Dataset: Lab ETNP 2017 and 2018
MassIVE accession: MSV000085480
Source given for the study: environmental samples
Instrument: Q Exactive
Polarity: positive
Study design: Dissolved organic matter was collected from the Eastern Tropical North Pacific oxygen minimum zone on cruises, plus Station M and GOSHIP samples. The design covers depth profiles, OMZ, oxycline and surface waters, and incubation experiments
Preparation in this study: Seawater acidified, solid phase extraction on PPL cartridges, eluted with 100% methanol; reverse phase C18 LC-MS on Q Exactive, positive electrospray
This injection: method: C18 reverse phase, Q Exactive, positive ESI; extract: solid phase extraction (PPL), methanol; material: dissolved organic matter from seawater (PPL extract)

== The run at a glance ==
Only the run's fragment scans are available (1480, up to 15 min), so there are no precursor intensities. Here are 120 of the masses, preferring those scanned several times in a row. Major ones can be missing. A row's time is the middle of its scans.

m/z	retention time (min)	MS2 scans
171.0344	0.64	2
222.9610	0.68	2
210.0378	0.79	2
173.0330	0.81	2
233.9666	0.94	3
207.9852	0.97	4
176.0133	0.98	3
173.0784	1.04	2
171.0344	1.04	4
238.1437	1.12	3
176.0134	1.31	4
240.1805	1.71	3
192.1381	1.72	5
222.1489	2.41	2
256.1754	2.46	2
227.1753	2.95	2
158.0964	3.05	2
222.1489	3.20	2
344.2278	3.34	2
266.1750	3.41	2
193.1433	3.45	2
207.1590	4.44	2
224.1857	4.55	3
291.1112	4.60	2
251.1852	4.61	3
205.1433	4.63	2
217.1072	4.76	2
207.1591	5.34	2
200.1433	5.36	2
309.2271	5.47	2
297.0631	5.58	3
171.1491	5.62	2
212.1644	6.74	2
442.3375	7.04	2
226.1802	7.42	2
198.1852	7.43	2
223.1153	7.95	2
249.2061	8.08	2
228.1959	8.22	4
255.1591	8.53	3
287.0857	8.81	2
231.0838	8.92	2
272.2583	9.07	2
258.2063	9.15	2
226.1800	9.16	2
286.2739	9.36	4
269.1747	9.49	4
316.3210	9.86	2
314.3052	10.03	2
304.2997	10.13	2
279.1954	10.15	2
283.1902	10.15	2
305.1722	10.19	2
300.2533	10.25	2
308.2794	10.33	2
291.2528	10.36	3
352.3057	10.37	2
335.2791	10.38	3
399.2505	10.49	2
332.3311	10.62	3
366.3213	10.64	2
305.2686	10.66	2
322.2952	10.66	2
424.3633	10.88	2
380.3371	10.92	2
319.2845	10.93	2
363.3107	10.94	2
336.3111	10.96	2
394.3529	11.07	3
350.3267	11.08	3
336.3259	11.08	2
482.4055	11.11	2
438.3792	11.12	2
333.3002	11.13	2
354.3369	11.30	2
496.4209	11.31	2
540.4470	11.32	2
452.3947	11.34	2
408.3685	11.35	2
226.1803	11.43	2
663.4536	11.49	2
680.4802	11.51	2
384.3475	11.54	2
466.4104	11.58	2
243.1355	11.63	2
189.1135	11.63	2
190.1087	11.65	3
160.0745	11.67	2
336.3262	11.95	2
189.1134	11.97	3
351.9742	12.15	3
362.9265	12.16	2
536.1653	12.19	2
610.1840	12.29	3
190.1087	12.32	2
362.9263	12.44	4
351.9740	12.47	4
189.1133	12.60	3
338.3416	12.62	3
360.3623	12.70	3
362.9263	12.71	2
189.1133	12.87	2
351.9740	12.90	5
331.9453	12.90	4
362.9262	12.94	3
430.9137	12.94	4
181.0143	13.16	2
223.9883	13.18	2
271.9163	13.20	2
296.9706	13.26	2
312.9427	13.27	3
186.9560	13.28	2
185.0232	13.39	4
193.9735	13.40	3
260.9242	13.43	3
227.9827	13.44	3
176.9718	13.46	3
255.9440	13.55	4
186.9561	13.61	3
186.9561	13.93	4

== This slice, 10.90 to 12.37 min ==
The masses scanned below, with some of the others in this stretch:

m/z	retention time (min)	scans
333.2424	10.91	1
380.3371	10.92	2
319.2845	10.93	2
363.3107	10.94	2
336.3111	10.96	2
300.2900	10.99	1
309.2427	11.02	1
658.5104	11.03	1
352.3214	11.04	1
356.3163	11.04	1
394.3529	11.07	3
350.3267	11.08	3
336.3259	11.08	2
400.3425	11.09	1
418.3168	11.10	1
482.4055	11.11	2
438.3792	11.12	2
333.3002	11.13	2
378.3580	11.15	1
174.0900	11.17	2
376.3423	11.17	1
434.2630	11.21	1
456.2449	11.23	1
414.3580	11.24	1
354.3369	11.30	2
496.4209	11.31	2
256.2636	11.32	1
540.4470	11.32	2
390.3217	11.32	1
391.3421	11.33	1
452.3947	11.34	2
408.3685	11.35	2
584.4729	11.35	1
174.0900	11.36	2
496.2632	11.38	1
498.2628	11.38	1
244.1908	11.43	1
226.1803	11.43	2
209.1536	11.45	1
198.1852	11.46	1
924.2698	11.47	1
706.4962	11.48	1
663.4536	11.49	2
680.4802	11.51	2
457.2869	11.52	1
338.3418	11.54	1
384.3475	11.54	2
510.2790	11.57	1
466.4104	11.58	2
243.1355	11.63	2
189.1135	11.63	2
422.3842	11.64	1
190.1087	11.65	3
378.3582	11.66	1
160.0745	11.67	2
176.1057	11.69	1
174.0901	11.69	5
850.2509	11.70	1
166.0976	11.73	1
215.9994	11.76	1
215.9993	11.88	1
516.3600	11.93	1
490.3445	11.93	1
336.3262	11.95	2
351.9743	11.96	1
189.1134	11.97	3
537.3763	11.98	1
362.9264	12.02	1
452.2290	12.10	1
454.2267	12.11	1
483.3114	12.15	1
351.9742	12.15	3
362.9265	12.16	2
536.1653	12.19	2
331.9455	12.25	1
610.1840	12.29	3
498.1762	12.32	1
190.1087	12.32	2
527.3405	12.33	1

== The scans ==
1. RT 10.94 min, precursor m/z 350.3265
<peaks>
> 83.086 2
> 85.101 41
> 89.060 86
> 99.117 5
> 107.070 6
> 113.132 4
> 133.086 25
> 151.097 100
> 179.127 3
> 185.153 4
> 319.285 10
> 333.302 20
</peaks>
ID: Tentatively 2-[2-(2-tridecoxyethoxy)ethoxy]ethanol, CCCCCCCCCCCCCOCCOCCOCCO or a related isomer (C19H40O4, [M+NH4]+). Likely class: Organooxygen compounds.
Peaks:
85.101: C6H13+
99.117: C7H15+
107.070: C4H11O3+
113.132: C8H17+
151.097: C6H15O4+ loss of C13H29N
319.285: C18H39O4+ loss of CH5N

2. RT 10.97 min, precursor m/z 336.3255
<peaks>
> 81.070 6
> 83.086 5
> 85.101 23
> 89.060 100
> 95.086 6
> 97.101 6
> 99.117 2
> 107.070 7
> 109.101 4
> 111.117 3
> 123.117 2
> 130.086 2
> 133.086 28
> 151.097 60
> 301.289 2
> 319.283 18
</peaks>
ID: The ion is C22H42NO+. A better scan would help confirm this. Some main peaks are unassigned, so the spectrum may be mixed.

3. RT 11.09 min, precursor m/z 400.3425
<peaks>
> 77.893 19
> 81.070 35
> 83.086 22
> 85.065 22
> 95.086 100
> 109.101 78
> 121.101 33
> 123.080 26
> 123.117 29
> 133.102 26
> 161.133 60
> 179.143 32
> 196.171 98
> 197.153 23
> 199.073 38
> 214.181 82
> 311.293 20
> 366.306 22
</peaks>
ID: The ion is C23H46NO4+.
Peaks:
81.070: C6H9+
83.086: C6H11+
85.065: C5H9O+
95.086: C7H11+
109.101: C8H13+
121.101: C9H13+
123.080: C8H11O+
123.117: C9H15+
133.102: C10H13+
161.133: C12H17+
179.143: C12H19O+
197.153: C12H21O2+
214.181: C12H24NO2+ loss of C11H22O2

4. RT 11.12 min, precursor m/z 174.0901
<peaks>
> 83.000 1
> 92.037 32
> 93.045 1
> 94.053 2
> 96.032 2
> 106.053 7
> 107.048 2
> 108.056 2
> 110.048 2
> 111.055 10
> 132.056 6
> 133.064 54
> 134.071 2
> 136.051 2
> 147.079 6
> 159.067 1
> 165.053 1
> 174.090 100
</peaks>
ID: Precursor loses HCN to 147.079. Small ions: 132.056 C7H6N3+. No formula scored well. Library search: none.

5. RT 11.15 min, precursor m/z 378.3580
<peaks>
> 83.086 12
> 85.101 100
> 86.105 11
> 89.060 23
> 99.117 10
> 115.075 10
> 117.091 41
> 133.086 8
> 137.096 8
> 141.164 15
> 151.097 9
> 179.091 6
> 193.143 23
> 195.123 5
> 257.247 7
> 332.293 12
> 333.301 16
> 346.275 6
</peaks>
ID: Tentative composition C21H48NO4+. Likely class: Organooxygen compounds.
Ranked candidates for C21H44O4 [M+NH4]+:
1-[2-[2-(2-propoxyethoxy)ethoxy]ethoxy]dodecane, CCCCCCCCCCCCOCCOCCOCCOCCC (17%)
none of these (83%)
Peaks:
83.086: C6H11+
85.101: C6H13+
99.117: C7H15+
115.075: C6H11O2+
117.091: C6H13O2+
137.096: C9H13O+
141.164: C10H21+
151.097: C6H15O4+
193.143: C9H21O4+ loss of C12H27N
333.301: C19H41O4+ loss of C2H7N

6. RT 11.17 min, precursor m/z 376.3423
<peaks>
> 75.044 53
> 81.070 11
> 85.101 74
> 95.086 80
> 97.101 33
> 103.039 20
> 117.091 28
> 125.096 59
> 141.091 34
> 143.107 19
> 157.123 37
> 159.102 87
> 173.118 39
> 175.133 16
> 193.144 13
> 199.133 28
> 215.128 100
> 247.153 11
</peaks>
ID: Tentative composition C21H46NO4+.
Peaks:
75.044: C3H7O2+
81.070: C6H9+
85.101: C6H13+
95.086: C7H11+
97.101: C7H13+
103.039: C4H7O3+
117.091: C6H13O2+
125.096: C8H13O+
141.091: C8H13O2+
143.107: C8H15O2+
157.123: C9H17O2+
159.102: C8H15O3+
173.118: C9H17O3+
175.133: C9H19O3+
193.144: C9H21O4+ loss of C12H25N
199.133: C11H19O3+

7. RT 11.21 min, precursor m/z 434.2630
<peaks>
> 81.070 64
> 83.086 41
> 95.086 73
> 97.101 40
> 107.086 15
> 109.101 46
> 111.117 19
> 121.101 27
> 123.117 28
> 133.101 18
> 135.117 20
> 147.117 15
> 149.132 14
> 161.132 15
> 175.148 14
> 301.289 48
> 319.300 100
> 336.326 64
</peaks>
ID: Small ions: 161.132 C12H17+, 149.132 C11H17+, 147.117 C11H15+, 135.117 C10H15+, 133.101 C10H13+, 123.117 C9H15+, 121.101 C9H13+, 111.117 C8H15+, 109.101 C8H13+, 107.086 C8H11+, 97.101 C7H13+, 95.086 C7H11+, 83.086 C6H11+, 81.070 C6H9+. No formula scored well. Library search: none.

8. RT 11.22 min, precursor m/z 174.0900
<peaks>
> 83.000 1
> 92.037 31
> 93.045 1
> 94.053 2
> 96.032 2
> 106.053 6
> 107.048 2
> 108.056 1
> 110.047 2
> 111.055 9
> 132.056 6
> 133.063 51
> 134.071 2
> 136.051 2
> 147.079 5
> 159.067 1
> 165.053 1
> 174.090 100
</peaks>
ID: Precursor loses HCN to 147.079. Small ions: 132.056 C7H6N3+. No formula scored well. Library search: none.

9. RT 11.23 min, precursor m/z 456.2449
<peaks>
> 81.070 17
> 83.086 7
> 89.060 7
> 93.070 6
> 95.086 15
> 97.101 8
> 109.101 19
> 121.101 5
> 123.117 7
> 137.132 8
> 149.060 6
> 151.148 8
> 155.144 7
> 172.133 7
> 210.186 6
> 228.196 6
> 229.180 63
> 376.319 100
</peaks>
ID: Small ions: 172.133 C9H18NO2+, 155.144 C10H19O+, 151.148 C11H19+, 137.132 C10H17+, 123.117 C9H15+, 121.101 C9H13+, 109.101 C8H13+, 97.101 C7H13+, 95.086 C7H11+, 93.070 C7H9+, 89.060 C4H9O2+, 83.086 C6H11+, 81.070 C6H9+. No formula scored well. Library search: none.

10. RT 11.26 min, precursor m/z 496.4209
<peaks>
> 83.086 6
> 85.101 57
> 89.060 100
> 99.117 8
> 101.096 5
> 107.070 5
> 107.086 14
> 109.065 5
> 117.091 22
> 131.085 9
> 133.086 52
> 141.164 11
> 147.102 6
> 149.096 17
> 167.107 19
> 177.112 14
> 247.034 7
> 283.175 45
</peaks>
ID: Tentatively 3,6,9,12,15,18-Hexaoxadotriacontan-1-ol, CCCCCCCCCCCCCCOCCOCCOCCOCCOCCOCCO or a related isomer (C26H54O7, [M+NH4]+). Likely class: Organooxygen compounds.
Peaks:
83.086: C6H11+
85.101: C6H13+
99.117: C7H15+
101.096: C6H13O+
107.070: C4H11O3+
107.086: C8H11+
109.065: C7H9O+
117.091: C6H13O2+
131.085: C10H11+
141.164: C10H21+
147.102: C7H15O3+
149.096: C10H13O+
167.107: C10H15O2+
283.175: C12H27O7+

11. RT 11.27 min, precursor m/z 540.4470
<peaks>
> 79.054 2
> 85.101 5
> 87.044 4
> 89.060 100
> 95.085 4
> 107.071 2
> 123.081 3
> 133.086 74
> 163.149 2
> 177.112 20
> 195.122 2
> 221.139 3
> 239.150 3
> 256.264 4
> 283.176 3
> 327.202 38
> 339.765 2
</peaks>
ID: Tentatively CCCCCCCCCCCCCCOCCOCCOCCOCCOCCOCCOCCO or a related isomer (C28H58O8, [M+NH4]+). Likely class: Organooxygen compounds.
Peaks:
85.101: C6H13+
95.085: C7H11+
327.202: C14H31O8+

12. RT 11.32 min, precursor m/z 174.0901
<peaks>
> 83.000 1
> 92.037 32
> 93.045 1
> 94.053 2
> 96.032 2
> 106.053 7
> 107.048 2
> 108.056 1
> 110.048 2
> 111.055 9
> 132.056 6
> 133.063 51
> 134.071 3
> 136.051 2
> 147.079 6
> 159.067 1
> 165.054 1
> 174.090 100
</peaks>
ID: Precursor loses HCN to 147.079. Small ions: 134.071 C7H8N3+, 132.056 C7H6N3+. No formula scored well. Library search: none.

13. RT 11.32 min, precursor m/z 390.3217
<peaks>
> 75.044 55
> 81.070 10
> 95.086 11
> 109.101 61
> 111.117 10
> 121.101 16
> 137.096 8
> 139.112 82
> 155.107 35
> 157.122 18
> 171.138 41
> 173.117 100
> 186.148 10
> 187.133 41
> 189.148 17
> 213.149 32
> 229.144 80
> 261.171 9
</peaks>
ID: Tentative composition C21H44NO5+.
Peaks:
75.044: C3H7O2+
81.070: C6H9+
95.086: C7H11+
109.101: C8H13+
111.117: C8H15+
121.101: C9H13+
137.096: C9H13O+
139.112: C9H15O+
155.107: C9H15O2+
157.122: C9H17O2+
171.138: C10H19O2+
173.117: C9H17O3+
186.148: C10H20NO2+
187.133: C10H19O3+
189.148: C10H21O3+
213.149: C12H21O3+
261.171: C13H25O5+ loss of C8H19N

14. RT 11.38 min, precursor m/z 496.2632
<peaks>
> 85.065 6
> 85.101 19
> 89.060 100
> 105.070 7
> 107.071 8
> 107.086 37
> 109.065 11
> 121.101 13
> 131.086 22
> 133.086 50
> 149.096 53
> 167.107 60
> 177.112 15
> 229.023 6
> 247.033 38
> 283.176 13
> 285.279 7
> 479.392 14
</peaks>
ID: Small ions: 149.096 C10H13O+, 133.086 C6H13O3+, 131.086 C10H11+, 121.101 C9H13+, 109.065 C7H9O+, 107.086 C8H11+, 107.071 C4H11O3+, 105.070 C8H9+, 89.060 C4H9O2+, 85.101 C6H13+, 85.065 C5H9O+. No formula scored well. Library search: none.

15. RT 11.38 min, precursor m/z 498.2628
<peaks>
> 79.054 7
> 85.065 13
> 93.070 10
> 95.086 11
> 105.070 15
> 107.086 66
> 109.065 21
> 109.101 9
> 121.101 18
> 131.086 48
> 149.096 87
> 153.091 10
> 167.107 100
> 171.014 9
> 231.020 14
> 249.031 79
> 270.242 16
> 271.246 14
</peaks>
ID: Small ions: 149.096 C10H13O+, 131.086 C10H11+, 121.101 C9H13+, 109.101 C8H13+, 109.065 C7H9O+, 107.086 C8H11+, 105.070 C8H9+, 95.086 C7H11+, 93.070 C7H9+, 85.065 C5H9O+, 79.054 C6H7+. Ranked ion formulas (unconfirmed): C25H41NO7P+, score 0.16. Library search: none.

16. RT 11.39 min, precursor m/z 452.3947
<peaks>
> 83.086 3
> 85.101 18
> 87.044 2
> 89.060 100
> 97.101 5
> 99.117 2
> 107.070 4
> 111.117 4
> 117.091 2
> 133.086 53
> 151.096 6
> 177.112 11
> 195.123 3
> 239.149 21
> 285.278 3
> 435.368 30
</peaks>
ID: Likely CCCCCCCCCCCCCCOCCOCCOCCOCCOCCO or a close isomer (C24H50O6, [M+NH4]+). Likely class: Organooxygen compounds.
Peaks:
85.101: C6H13+
97.101: C7H13+
107.070: C4H11O3+
111.117: C8H15+
151.096: C6H15O4+
239.149: C10H23O6+
435.368: C24H51O6+ loss of NH3

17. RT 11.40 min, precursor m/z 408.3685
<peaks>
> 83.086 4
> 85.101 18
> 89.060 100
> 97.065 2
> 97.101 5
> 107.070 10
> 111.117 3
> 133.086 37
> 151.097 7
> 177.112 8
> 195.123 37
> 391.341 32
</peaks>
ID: Tentatively 2-[2-[2-(2-tetradecoxyethoxy)ethoxy]ethoxy]ethanol, CCCCCCCCCCCCCCOCCOCCOCCOCCO or a related isomer (C22H46O5, [M+NH4]+). Likely class: Organooxygen compounds.
Peaks:
85.101: C6H13+
97.101: C7H13+
107.070: C4H11O3+
151.097: C6H15O4+
195.123: C8H19O5+
391.341: C22H47O5+ loss of NH3

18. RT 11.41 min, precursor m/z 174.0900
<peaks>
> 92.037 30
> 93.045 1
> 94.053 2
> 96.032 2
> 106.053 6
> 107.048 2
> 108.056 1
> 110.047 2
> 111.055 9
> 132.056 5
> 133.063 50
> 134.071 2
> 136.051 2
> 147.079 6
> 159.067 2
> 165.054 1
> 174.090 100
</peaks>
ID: Precursor loses HCN to 147.079. Small ions: 132.056 C7H6N3+. No formula scored well. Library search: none.

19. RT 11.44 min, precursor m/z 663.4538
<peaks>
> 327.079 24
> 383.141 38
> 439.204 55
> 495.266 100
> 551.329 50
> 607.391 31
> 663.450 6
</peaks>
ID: [M+H]+ of Tris(2,4-di-tert-butylphenyl)phosphate (C42H63O4P); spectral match. CC(C)(C)c1ccc(OP(=O)(Oc2ccc(C(C)(C)C)cc2C(C)(C)C)Oc2ccc(C(C)(C)C)cc2C(C)(C)C)c(C(C)(C)C)c1. Compound class: Organic phosphoric acids and derivatives.
Peaks:
383.141: C22H24O4P+
439.204: C26H32O4P+
495.266: C30H40O4P+ loss of C12H24
551.329: C34H48O4P+ loss of C8H16
607.391: C38H56O4P+ loss of C4H8
663.450: C42H64O4P+ precursor

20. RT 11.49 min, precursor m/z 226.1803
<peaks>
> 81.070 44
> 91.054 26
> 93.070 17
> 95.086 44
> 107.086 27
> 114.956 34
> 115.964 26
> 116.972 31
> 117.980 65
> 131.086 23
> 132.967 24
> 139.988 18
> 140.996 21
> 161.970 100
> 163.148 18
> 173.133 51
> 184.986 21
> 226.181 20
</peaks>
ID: Tentative composition C13H24NO2+. A better scan would help confirm this. Some main peaks are unassigned, so the spectrum may be mixed.

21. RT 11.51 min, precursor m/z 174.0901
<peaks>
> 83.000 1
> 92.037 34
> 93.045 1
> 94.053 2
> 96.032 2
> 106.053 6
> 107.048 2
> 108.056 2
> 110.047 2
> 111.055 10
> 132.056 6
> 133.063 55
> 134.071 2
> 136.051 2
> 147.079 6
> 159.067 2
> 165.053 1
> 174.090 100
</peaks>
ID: Precursor loses HCN to 147.079. Small ions: 132.056 C7H6N3+. No formula scored well. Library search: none.

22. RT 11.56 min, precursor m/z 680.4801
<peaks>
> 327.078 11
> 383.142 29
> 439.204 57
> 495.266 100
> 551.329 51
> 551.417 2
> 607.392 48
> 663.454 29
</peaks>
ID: Elutes with scan 19, and together they fit one molecule, C42H63O4P, as [M+H]+ there and [M+NH4]+ here. Likely Tris(2,4-di-tert-butylphenyl)phosphate, CC(C)(C)c1ccc(OP(=O)(Oc2ccc(C(C)(C)C)cc2C(C)(C)C)Oc2ccc(C(C)(C)C)cc2C(C)(C)C)c(C(C)(C)C)c1 (C42H63O4P, [M+NH4]+). Likely class: Organic phosphoric acids and derivatives.
Ranked candidates for C42H63O4P [M+NH4]+:
Tris(2,4-di-tert-butylphenyl)phosphate, CC(C)(C)c1ccc(OP(=O)(Oc2ccc(C(C)(C)C)cc2C(C)(C)C)Oc2ccc(C(C)(C)C)cc2C(C)(C)C)c(C(C)(C)C)c1 (84%)
none of these (16%)
Peaks:
327.078: C18H16O4P+
383.142: C22H24O4P+
439.204: C26H32O4P+
495.266: C30H40O4P+ loss of C12H27N
551.329: C34H48O4P+ loss of C8H19N
607.392: C38H56O4P+ loss of C4H11N
663.454: C42H64O4P+ loss of NH3

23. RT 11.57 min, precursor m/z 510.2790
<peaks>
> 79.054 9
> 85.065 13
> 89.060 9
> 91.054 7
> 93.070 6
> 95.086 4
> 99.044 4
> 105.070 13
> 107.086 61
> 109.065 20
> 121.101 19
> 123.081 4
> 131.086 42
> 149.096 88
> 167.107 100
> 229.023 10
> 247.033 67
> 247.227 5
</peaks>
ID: Small ions: 149.096 C10H13O+, 131.086 C10H11+, 121.101 C9H13+, 109.065 C7H9O+, 107.086 C8H11+, 105.070 C8H9+, 93.070 C7H9+, 91.054 C7H7+, 89.060 C4H9O2+, 85.065 C5H9O+, 79.054 C6H7+. No formula scored well. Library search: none.

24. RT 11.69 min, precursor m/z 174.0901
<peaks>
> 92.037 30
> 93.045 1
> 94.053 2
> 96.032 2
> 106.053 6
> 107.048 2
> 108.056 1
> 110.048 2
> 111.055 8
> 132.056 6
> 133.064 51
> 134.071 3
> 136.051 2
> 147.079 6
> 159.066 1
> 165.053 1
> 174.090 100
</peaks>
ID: Precursor loses HCN to 147.079. Small ions: 134.071 C7H8N3+, 132.056 C7H6N3+. No formula scored well. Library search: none.

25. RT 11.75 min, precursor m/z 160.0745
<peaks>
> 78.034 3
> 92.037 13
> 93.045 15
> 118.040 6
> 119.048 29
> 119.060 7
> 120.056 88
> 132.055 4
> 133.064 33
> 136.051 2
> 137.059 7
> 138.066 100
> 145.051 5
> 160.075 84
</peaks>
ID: Precursor loses HCN to 133.064. Small ions: 120.056 C6H6N3+, 119.060 C7H7N2+, 118.040 C6H4N3+, 93.045 C5H5N2+. No formula scored well. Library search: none.

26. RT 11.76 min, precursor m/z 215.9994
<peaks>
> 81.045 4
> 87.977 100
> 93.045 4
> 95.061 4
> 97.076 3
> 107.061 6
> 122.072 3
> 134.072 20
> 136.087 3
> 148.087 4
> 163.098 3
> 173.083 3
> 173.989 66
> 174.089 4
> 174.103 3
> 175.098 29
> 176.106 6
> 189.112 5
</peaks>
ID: Precursor loses C2H2O to 173.989. No formula scored well. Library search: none.

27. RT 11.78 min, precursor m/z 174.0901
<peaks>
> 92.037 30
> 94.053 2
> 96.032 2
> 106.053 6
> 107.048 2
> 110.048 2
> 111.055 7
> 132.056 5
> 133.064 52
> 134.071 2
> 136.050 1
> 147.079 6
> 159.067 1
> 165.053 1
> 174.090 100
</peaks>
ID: Precursor loses HCN to 147.079. Small ions: 132.056 C7H6N3+. No formula scored well. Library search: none.

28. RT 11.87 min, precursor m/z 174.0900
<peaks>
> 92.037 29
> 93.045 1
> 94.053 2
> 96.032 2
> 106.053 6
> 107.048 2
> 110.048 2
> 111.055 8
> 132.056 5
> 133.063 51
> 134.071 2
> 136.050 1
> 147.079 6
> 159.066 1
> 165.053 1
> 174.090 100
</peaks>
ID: Precursor loses HCN to 147.079. Small ions: 132.056 C7H6N3+. No formula scored well. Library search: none.

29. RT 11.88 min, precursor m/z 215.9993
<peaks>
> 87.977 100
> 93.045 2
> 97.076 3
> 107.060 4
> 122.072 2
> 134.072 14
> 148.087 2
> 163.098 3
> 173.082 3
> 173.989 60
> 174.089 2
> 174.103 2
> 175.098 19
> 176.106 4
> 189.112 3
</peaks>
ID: Precursor loses C2H2O to 173.989. No formula scored well. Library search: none.

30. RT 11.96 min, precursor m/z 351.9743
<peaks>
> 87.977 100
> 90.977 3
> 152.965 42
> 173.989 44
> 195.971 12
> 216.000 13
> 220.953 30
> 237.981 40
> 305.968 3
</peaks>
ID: Likely inorganic or metal-containing ion.

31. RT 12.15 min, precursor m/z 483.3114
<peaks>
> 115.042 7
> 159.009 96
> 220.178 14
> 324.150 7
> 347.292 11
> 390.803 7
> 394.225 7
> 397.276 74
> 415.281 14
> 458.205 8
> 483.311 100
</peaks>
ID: Tentative composition C25H48NaO5S+.
Peaks:
347.292: C21H40NaO2+ loss of C4H8O3S
483.311: C25H48NaO5S+ precursor

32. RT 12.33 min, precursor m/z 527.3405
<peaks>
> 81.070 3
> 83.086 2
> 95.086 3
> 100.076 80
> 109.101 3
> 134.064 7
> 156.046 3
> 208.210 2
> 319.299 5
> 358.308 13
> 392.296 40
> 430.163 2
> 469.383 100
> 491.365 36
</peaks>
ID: Precursor loses HCl to 491.365. Small ions: 100.076 C5H10NO+. No formula scored well. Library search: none.

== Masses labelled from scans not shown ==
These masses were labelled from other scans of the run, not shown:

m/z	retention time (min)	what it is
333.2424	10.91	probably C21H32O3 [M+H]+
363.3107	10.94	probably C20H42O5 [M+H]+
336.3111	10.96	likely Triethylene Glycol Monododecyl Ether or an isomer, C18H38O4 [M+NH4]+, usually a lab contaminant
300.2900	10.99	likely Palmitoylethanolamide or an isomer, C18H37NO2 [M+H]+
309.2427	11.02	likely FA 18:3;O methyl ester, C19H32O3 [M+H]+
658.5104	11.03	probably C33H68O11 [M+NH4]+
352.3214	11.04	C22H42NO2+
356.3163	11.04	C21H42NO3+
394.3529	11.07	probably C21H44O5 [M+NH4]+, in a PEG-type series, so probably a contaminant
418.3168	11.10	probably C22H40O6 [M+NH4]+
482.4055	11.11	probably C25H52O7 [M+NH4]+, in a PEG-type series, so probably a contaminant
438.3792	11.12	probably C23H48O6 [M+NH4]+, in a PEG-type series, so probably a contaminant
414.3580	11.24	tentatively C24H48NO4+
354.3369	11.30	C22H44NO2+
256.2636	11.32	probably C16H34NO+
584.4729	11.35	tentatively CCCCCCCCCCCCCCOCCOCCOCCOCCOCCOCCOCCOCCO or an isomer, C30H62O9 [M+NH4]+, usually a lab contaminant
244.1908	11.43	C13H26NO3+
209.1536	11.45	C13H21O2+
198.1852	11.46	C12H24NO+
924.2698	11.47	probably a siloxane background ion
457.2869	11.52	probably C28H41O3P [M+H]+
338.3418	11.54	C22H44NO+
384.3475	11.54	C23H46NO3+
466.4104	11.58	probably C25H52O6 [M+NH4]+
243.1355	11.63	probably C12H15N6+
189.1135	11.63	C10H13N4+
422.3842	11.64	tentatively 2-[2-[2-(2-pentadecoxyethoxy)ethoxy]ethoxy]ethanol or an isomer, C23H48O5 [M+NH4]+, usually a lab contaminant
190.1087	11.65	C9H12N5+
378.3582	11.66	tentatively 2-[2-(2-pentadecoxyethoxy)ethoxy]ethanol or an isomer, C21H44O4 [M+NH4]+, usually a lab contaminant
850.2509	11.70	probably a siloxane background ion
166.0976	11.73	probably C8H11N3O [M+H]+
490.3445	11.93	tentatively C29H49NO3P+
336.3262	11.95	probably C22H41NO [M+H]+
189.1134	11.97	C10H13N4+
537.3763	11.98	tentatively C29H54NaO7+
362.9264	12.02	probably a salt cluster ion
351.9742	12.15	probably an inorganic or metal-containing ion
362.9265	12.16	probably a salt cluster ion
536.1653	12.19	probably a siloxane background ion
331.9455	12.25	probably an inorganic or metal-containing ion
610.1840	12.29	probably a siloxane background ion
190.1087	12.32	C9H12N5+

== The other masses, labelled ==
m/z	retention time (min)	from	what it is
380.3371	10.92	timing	probably [M+NH4]+ of the molecule that gives 363.3107 (C20H42O5)
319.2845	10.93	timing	probably [M+H]+ of the molecule that gives 336.3111 (likely Triethylene Glycol Monododecyl Ether or an isomer), usually a lab contaminant
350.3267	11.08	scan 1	tentatively 2-[2-(2-tridecoxyethoxy)ethoxy]ethanol or an isomer, C19H40O4 [M+NH4]+, usually a lab contaminant
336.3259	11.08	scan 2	probably C22H42NO+ (the spectrum may be mixed)
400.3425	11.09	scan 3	C23H46NO4+
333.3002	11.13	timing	probably [M+H]+ of the molecule that gives 350.3267 (tentatively 2-[2-(2-tridecoxyethoxy)ethoxy]ethanol or an isomer), usually a lab contaminant
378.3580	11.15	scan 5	tentatively C21H48NO4+
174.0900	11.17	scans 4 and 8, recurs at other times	not assigned (perhaps background, or a peak's tail)
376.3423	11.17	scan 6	tentatively C21H46NO4+
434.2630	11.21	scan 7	not assigned
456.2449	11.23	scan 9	not assigned
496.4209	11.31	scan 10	tentatively 3,6,9,12,15,18-Hexaoxadotriacontan-1-ol or an isomer, C26H54O7 [M+NH4]+, usually a lab contaminant
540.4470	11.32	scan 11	tentatively CCCCCCCCCCCCCCOCCOCCOCCOCCOCCOCCOCCO or an isomer, C28H58O8 [M+NH4]+, usually a lab contaminant
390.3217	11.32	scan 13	tentatively C21H44NO5+
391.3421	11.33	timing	probably [M+H]+ of the molecule that gives 408.3685 (C22H46O5), usually a lab contaminant
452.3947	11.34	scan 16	likely CCCCCCCCCCCCCCOCCOCCOCCOCCOCCO or an isomer, C24H50O6 [M+NH4]+, usually a lab contaminant
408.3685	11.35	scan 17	tentatively 2-[2-[2-(2-tetradecoxyethoxy)ethoxy]ethoxy]ethanol or an isomer, C22H46O5 [M+NH4]+, usually a lab contaminant
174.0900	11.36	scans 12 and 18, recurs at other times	not assigned (perhaps background, or a peak's tail)
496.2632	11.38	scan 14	not assigned
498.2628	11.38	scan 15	not assigned
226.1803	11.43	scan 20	tentatively C13H24NO2+ (the spectrum may be mixed)
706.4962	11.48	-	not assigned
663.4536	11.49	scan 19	putatively Tris(2,4-di-tert-butylphenyl)phosphate, C42H63O4P [M+H]+, usually a lab contaminant
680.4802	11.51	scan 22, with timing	probably [M+NH4]+ of the molecule that gives 663.4536 (putatively Tris(2,4-di-tert-butylphenyl)phosphate), usually a lab contaminant
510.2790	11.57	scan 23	not assigned
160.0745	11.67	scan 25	not assigned
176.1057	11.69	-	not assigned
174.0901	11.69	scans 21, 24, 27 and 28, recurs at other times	not assigned (perhaps background, or a peak's tail)
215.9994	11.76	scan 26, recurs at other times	not assigned (perhaps background, or a peak's tail)
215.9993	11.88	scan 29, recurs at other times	not assigned (perhaps background, or a peak's tail)
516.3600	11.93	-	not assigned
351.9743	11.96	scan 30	probably an inorganic or metal-containing ion
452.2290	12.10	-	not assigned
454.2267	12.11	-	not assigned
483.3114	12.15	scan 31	tentatively C25H48NaO5S+
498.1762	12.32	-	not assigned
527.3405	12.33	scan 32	not assigned

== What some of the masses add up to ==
- At 10.94 min, 2 masses probably come from one molecule, C20H42O5: 363.3107 [M+H]+ and 380.3371 [M+NH4]+.
- At 10.96 min, 2 masses probably come from one molecule, likely Triethylene Glycol Monododecyl Ether or an isomer (C18H38O4), usually a lab contaminant: 336.3111 [M+NH4]+ and 319.2845 [M+H]+.
- At 11.08 min, 2 masses probably come from one molecule, tentatively 2-[2-(2-tridecoxyethoxy)ethoxy]ethanol or an isomer (C19H40O4), usually a lab contaminant: 350.3267 [M+NH4]+ and 333.3002 [M+H]+.
- At 11.35 min, 2 masses probably come from one molecule, tentatively 2-[2-[2-(2-tetradecoxyethoxy)ethoxy]ethoxy]ethanol or an isomer (C22H46O5), usually a lab contaminant: 408.3685 [M+NH4]+ and 391.3421 [M+H]+.
- At 11.49 min, 2 masses probably come from one molecule, putatively Tris(2,4-di-tert-butylphenyl)phosphate (C42H63O4P), usually a lab contaminant: 663.4536 [M+H]+ and 680.4802 [M+NH4]+.